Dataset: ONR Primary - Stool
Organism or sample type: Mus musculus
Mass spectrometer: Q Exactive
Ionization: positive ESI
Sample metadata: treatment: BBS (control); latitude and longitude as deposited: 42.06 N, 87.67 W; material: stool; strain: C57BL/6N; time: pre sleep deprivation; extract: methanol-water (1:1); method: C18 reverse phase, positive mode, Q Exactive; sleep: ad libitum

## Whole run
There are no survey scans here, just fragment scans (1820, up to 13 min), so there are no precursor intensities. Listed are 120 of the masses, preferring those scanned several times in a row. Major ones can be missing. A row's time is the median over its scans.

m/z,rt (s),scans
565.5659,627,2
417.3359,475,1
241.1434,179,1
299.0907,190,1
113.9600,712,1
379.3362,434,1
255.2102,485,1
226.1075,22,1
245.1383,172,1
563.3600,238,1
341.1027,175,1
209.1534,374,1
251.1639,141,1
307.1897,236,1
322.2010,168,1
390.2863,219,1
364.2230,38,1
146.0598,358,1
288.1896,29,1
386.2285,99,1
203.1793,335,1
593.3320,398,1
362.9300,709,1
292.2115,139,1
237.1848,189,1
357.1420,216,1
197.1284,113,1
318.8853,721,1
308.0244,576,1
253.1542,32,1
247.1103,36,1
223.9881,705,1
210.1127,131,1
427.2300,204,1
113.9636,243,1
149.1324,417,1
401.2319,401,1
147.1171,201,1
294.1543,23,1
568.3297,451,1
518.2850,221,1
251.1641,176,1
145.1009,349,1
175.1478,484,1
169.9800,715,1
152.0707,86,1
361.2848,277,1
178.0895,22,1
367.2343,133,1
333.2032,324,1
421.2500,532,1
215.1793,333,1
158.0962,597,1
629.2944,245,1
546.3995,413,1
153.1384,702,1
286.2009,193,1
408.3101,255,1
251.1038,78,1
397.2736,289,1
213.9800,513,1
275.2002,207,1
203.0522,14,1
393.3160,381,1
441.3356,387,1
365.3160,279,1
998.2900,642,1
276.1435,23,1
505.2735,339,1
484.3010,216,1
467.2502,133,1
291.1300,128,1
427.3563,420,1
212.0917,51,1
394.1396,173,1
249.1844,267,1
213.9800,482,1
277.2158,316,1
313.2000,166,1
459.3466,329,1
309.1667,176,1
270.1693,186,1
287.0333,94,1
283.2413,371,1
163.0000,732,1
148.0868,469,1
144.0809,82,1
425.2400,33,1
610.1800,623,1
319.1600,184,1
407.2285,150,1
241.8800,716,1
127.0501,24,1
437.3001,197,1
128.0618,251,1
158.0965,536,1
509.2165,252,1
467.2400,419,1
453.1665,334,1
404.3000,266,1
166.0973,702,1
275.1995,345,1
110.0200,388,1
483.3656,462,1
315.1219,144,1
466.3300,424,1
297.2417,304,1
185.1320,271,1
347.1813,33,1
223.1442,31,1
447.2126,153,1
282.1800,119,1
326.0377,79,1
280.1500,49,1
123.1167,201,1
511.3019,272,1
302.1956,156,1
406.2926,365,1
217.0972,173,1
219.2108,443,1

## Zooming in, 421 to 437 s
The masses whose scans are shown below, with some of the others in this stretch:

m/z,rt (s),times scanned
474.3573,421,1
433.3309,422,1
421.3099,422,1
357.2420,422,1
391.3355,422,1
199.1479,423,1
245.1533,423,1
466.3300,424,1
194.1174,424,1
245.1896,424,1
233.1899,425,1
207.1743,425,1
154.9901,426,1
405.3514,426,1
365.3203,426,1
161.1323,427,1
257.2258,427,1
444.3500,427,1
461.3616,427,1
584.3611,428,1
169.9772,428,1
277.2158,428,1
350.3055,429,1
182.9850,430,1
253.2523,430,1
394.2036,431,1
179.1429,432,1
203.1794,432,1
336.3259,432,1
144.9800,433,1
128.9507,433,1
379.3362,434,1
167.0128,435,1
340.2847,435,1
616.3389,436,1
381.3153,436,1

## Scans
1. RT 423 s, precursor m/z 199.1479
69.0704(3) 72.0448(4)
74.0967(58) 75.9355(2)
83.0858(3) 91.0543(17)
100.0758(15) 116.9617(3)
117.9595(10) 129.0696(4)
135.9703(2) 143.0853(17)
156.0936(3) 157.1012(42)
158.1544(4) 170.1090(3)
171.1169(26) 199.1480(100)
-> Ion formula C15H19+; adduct and structure open.
Fragment ions:
- 69.0704: C5H9+
- 83.0858: C6H11+
- 91.0543: C7H7+
- 129.0696: C10H9+ loss of C5H10
- 143.0853: C11H11+ loss of C4H8
- 157.1012: C12H13+ loss of C3H6
- 171.1169: C13H15+ loss of C2H4
- 199.1480: C15H19+ (precursor)

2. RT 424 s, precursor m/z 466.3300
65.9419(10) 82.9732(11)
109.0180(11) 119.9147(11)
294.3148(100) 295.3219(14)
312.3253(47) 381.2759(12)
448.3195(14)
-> Mass differences fit H2O to 448.3195. Ranked ion formulas (unconfirmed): C23H49NO6P+, score 0.60. The first would be C23H48NO6P as [M+H]+. Under C23H49NO6P+: assigned ions: 448.3195 C23H47NO5P+, 381.2759 C19H42O5P+, 312.3253 C20H42NO+, 294.3148 C20H40N+. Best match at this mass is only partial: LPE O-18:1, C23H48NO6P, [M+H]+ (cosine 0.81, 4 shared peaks).

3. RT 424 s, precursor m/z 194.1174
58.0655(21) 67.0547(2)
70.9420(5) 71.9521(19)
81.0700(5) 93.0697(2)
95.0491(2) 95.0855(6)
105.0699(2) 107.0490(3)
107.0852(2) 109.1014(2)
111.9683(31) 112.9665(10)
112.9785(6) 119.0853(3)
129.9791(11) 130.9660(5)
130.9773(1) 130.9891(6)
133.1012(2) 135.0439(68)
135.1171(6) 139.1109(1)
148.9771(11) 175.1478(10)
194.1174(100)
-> [M]+ of C11H16NO2; best candidate, uncertain: (4-carboxyphenyl)methyl-trimethylazanium, C[N+](C)(C)Cc1ccc(C(=O)O)cc1.

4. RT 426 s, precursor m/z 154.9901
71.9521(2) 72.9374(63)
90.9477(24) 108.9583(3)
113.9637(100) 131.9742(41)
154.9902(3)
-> Likely inorganic or metal-containing ion.

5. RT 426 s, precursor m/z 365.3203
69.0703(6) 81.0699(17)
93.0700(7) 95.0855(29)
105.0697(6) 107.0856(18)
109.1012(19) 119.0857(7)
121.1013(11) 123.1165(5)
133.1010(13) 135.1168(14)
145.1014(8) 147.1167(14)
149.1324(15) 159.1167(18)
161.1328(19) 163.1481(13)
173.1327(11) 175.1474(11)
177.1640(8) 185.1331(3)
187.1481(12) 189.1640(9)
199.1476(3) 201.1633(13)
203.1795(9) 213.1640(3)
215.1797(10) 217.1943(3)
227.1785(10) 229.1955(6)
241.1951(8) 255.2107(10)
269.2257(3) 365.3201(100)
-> Ion formula probably C27H41+.
Fragment ions:
- 69.0703: C5H9+
- 81.0699: C6H9+
- 93.0700: C7H9+
- 95.0855: C7H11+
- 105.0697: C8H9+
- 107.0856: C8H11+
- 109.1012: C8H13+
- 119.0857: C9H11+
- 121.1013: C9H13+
- 123.1165: C9H15+
- 133.1010: C10H13+
- 135.1168: C10H15+
- 145.1014: C11H13+
- 147.1167: C11H15+
- 149.1324: C11H17+
- 159.1167: C12H15+
- 161.1328: C12H17+
- 163.1481: C12H19+
- 173.1327: C13H17+
- 175.1474: C13H19+
- 177.1640: C13H21+
- 185.1331: C14H17+
- 187.1481: C14H19+
- 189.1640: C14H21+
- 199.1476: C15H19+
- 201.1633: C15H21+
- 203.1795: C15H23+
- 213.1640: C16H21+
- 215.1797: C16H23+
- 217.1943: C16H25+
- 227.1785: C17H23+
- 229.1955: C17H25+
- 241.1951: C18H25+
- 255.2107: C19H27+
- 269.2257: C20H29+ loss of C7H12
- 365.3201: C27H41+ (precursor)

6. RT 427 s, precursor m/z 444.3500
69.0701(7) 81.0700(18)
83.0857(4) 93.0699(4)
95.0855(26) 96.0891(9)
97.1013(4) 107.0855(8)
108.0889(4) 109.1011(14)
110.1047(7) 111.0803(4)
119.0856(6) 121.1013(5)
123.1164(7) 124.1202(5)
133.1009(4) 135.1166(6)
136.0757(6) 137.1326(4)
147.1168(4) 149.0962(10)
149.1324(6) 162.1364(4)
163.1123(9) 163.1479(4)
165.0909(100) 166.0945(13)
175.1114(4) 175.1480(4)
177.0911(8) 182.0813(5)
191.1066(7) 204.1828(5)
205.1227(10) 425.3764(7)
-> Ranked ion formulas (unconfirmed): C25H50NO3S+, score 0.55. The first would be C25H49NO3S as [M+H]+. Under C25H50NO3S+: assigned product ions: 205.1227 C13H17O2+, 191.1066 C12H15O2+, 177.0911 C11H13O2+, 165.0909 C10H13O2+, 163.1123 C11H15O+, 149.1324 C11H17+, 149.0962 C10H13O+, 136.0757 C8H10NO+, 135.1166 C10H15+, 123.1164 C9H15+, 121.1013 C9H13+, 119.0856 C9H11+, 109.1011 C8H13+, 107.0855 C8H11+, 97.1013 C7H13+, 95.0855 C7H11+, 93.0699 C7H9+, 83.0857 C6H11+, 81.0700 C6H9+, 69.0701 C5H9+. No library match.

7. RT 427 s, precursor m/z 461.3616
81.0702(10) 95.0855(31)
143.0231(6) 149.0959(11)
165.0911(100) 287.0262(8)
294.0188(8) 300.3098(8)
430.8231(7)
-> [M+H]+ of C29H48O4; a weak lead is 13'-carboxy-alpha-tocopherol, Cc1c(C)c2c(c(C)c1O)CCC(C)(CCCC(C)CCCC(C)CCCC(C)C(=O)O)O2 or something close to it. Class: Prenol lipids.
Fragment ions:
- 81.0702: C6H9+
- 95.0855: C7H11+
- 149.0959: C10H13O+
- 165.0911: C10H13O2+

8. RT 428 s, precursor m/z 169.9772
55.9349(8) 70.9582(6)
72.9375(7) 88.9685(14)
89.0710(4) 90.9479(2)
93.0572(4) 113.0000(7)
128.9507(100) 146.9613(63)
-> Likely inorganic or metal-containing ion.

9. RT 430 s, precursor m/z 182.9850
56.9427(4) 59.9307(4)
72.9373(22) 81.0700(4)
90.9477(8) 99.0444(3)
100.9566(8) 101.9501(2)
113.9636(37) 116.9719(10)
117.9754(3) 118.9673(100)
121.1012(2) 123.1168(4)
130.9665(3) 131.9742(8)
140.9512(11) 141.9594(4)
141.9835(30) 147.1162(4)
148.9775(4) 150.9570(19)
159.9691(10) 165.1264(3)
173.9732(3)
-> Likely inorganic or metal-containing ion.

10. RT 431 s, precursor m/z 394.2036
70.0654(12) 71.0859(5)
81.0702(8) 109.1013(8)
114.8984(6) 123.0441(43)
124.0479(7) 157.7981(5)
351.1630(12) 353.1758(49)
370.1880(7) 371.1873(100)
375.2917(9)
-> Small ions: 123.0441 C7H7O2+, 109.1013 C8H13+, 81.0702 C6H9+, 71.0859 C5H11+, 70.0654 C4H8N+. No formula scored well. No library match.

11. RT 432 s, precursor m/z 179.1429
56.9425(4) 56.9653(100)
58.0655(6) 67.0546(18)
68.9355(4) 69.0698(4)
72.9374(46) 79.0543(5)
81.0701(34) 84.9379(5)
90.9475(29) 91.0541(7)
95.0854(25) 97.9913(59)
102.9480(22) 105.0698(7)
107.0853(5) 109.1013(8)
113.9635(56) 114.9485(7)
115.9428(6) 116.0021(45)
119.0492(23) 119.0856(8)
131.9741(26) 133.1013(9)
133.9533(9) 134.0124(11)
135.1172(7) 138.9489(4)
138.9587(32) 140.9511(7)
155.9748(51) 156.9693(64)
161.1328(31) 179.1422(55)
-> Ion formula probably C12H19O+. Much of the strong signal is not assigned to this ion.

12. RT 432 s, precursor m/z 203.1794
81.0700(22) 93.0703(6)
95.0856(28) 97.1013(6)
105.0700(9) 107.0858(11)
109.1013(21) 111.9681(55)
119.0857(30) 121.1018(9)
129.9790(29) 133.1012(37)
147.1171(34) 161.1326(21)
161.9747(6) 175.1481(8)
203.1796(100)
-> Ion formula C15H23+; adduct and structure open.
Fragment ions:
- 81.0700: C6H9+
- 93.0703: C7H9+
- 95.0856: C7H11+
- 97.1013: C7H13+
- 105.0700: C8H9+ loss of C7H14
- 107.0858: C8H11+ loss of C7H12
- 109.1013: C8H13+ loss of C7H10
- 119.0857: C9H11+ loss of C6H12
- 121.1018: C9H13+ loss of C6H10
- 133.1012: C10H13+ loss of C5H10
- 147.1171: C11H15+ loss of C4H8
- 161.1326: C12H17+ loss of C3H6
- 175.1481: C13H19+ loss of C2H4
- 203.1796: C15H23+ (precursor)

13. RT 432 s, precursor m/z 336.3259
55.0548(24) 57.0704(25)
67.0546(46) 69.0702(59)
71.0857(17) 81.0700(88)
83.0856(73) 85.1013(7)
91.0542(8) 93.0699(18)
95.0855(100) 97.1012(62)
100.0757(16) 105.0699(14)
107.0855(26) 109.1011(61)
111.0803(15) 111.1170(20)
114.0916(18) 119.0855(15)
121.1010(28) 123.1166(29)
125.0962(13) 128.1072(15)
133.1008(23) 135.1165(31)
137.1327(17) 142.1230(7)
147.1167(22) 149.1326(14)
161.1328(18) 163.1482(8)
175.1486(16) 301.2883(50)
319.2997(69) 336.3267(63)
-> C22H42NO+; most likely C22H41NO as [M+H]+. No structure assigned.
Fragment ions:
- 55.0548: C4H7+
- 57.0704: C4H9+
- 67.0546: C5H7+
- 69.0702: C5H9+
- 71.0857: C5H11+
- 81.0700: C6H9+
- 83.0856: C6H11+
- 85.1013: C6H13+
- 91.0542: C7H7+
- 93.0699: C7H9+
- 95.0855: C7H11+
- 97.1012: C7H13+
- 100.0757: C5H10NO+
- 105.0699: C8H9+
- 107.0855: C8H11+
- 109.1011: C8H13+
- 111.0803: C7H11O+
- 111.1170: C8H15+
- 114.0916: C6H12NO+
- 119.0855: C9H11+
- 121.1010: C9H13+
- 123.1166: C9H15+
- 125.0962: C8H13O+
- 128.1072: C7H14NO+
- 133.1008: C10H13+
- 135.1165: C10H15+
- 137.1327: C10H17+
- 142.1230: C8H16NO+
- 147.1167: C11H15+
- 149.1326: C11H17+
- 161.1328: C12H17+
- 163.1482: C12H19+
- 175.1486: C13H19+
- 301.2883: C22H37+ loss of H2O + NH3
- 319.2997: C22H39O+ loss of NH3
- 336.3267: C22H42NO+ (precursor)

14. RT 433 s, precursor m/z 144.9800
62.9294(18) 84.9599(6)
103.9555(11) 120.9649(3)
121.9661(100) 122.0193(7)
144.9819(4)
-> Likely inorganic or metal-containing ion.

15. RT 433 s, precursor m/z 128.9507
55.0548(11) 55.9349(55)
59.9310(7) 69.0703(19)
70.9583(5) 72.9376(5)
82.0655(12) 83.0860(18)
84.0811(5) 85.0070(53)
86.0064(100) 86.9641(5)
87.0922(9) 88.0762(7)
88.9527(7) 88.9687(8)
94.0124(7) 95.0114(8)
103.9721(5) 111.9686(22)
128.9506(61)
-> Likely inorganic or metal-containing ion. This scan alone may not settle the call.

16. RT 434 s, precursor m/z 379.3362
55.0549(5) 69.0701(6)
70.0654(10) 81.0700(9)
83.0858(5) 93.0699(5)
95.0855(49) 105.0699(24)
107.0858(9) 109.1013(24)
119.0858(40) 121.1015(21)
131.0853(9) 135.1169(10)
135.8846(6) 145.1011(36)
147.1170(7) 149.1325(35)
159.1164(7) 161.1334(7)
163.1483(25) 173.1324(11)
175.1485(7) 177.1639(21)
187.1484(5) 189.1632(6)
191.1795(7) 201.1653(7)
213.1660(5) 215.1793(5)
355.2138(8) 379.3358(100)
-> Small ions: 173.1324 C13H17+, 163.1483 C12H19+, 159.1164 C12H15+, 149.1325 C11H17+, 147.1170 C11H15+, 145.1011 C11H13+, 135.1169 C10H15+, 131.0853 C10H11+, 121.1015 C9H13+, 119.0858 C9H11+, 109.1013 C8H13+, 107.0858 C8H11+, 105.0699 C8H9+, 95.0855 C7H11+, 93.0699 C7H9+, 83.0858 C6H11+, 81.0700 C6H9+, 70.0654 C4H8N+, 69.0701 C5H9+, 55.0549 C4H7+. Possible markers: 70.0654 (proline immonium). No formula scored well. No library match.

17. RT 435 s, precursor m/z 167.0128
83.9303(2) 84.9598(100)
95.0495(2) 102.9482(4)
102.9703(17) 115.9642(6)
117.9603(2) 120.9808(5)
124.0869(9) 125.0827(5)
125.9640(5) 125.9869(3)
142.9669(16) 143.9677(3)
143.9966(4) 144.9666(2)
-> Likely inorganic or metal-containing ion.

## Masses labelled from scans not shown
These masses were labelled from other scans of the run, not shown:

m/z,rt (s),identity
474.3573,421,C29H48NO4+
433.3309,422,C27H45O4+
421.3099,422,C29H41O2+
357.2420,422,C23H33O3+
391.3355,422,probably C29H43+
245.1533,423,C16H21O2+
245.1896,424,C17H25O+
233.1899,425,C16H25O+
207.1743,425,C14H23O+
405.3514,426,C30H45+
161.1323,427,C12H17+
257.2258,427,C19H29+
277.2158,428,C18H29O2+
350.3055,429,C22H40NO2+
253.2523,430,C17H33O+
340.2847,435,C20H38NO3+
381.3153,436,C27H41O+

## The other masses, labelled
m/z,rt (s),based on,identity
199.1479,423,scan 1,C15H19+
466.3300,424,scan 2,no label
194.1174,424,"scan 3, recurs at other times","tentatively (4-carboxyphenyl)methyl-trimethylazanium, C11H16NO2 [M]+, usually a lab contaminant (perhaps background, or a peak's tail)"
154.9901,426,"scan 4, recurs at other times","probably an inorganic or metal-containing ion (perhaps background, or a peak's tail)"
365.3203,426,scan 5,tentatively C27H41+
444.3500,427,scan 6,no label
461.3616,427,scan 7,"tentatively 13'-carboxy-alpha-tocopherol or an isomer, C29H48O4 [M+H]+"
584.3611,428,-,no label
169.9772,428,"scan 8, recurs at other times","probably an inorganic or metal-containing ion (perhaps background, or a peak's tail)"
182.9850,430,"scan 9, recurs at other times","probably an inorganic or metal-containing ion (perhaps background, or a peak's tail)"
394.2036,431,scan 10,no label
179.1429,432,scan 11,tentatively C12H19O+ (the spectrum may be mixed)
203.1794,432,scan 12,C15H23+
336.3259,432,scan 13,probably C22H41NO [M+H]+
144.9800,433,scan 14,probably an inorganic or metal-containing ion
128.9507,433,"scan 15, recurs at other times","probably an inorganic or metal-containing ion (perhaps background, or a peak's tail)"
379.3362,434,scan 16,no label
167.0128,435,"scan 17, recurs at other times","probably an inorganic or metal-containing ion (perhaps background, or a peak's tail)"
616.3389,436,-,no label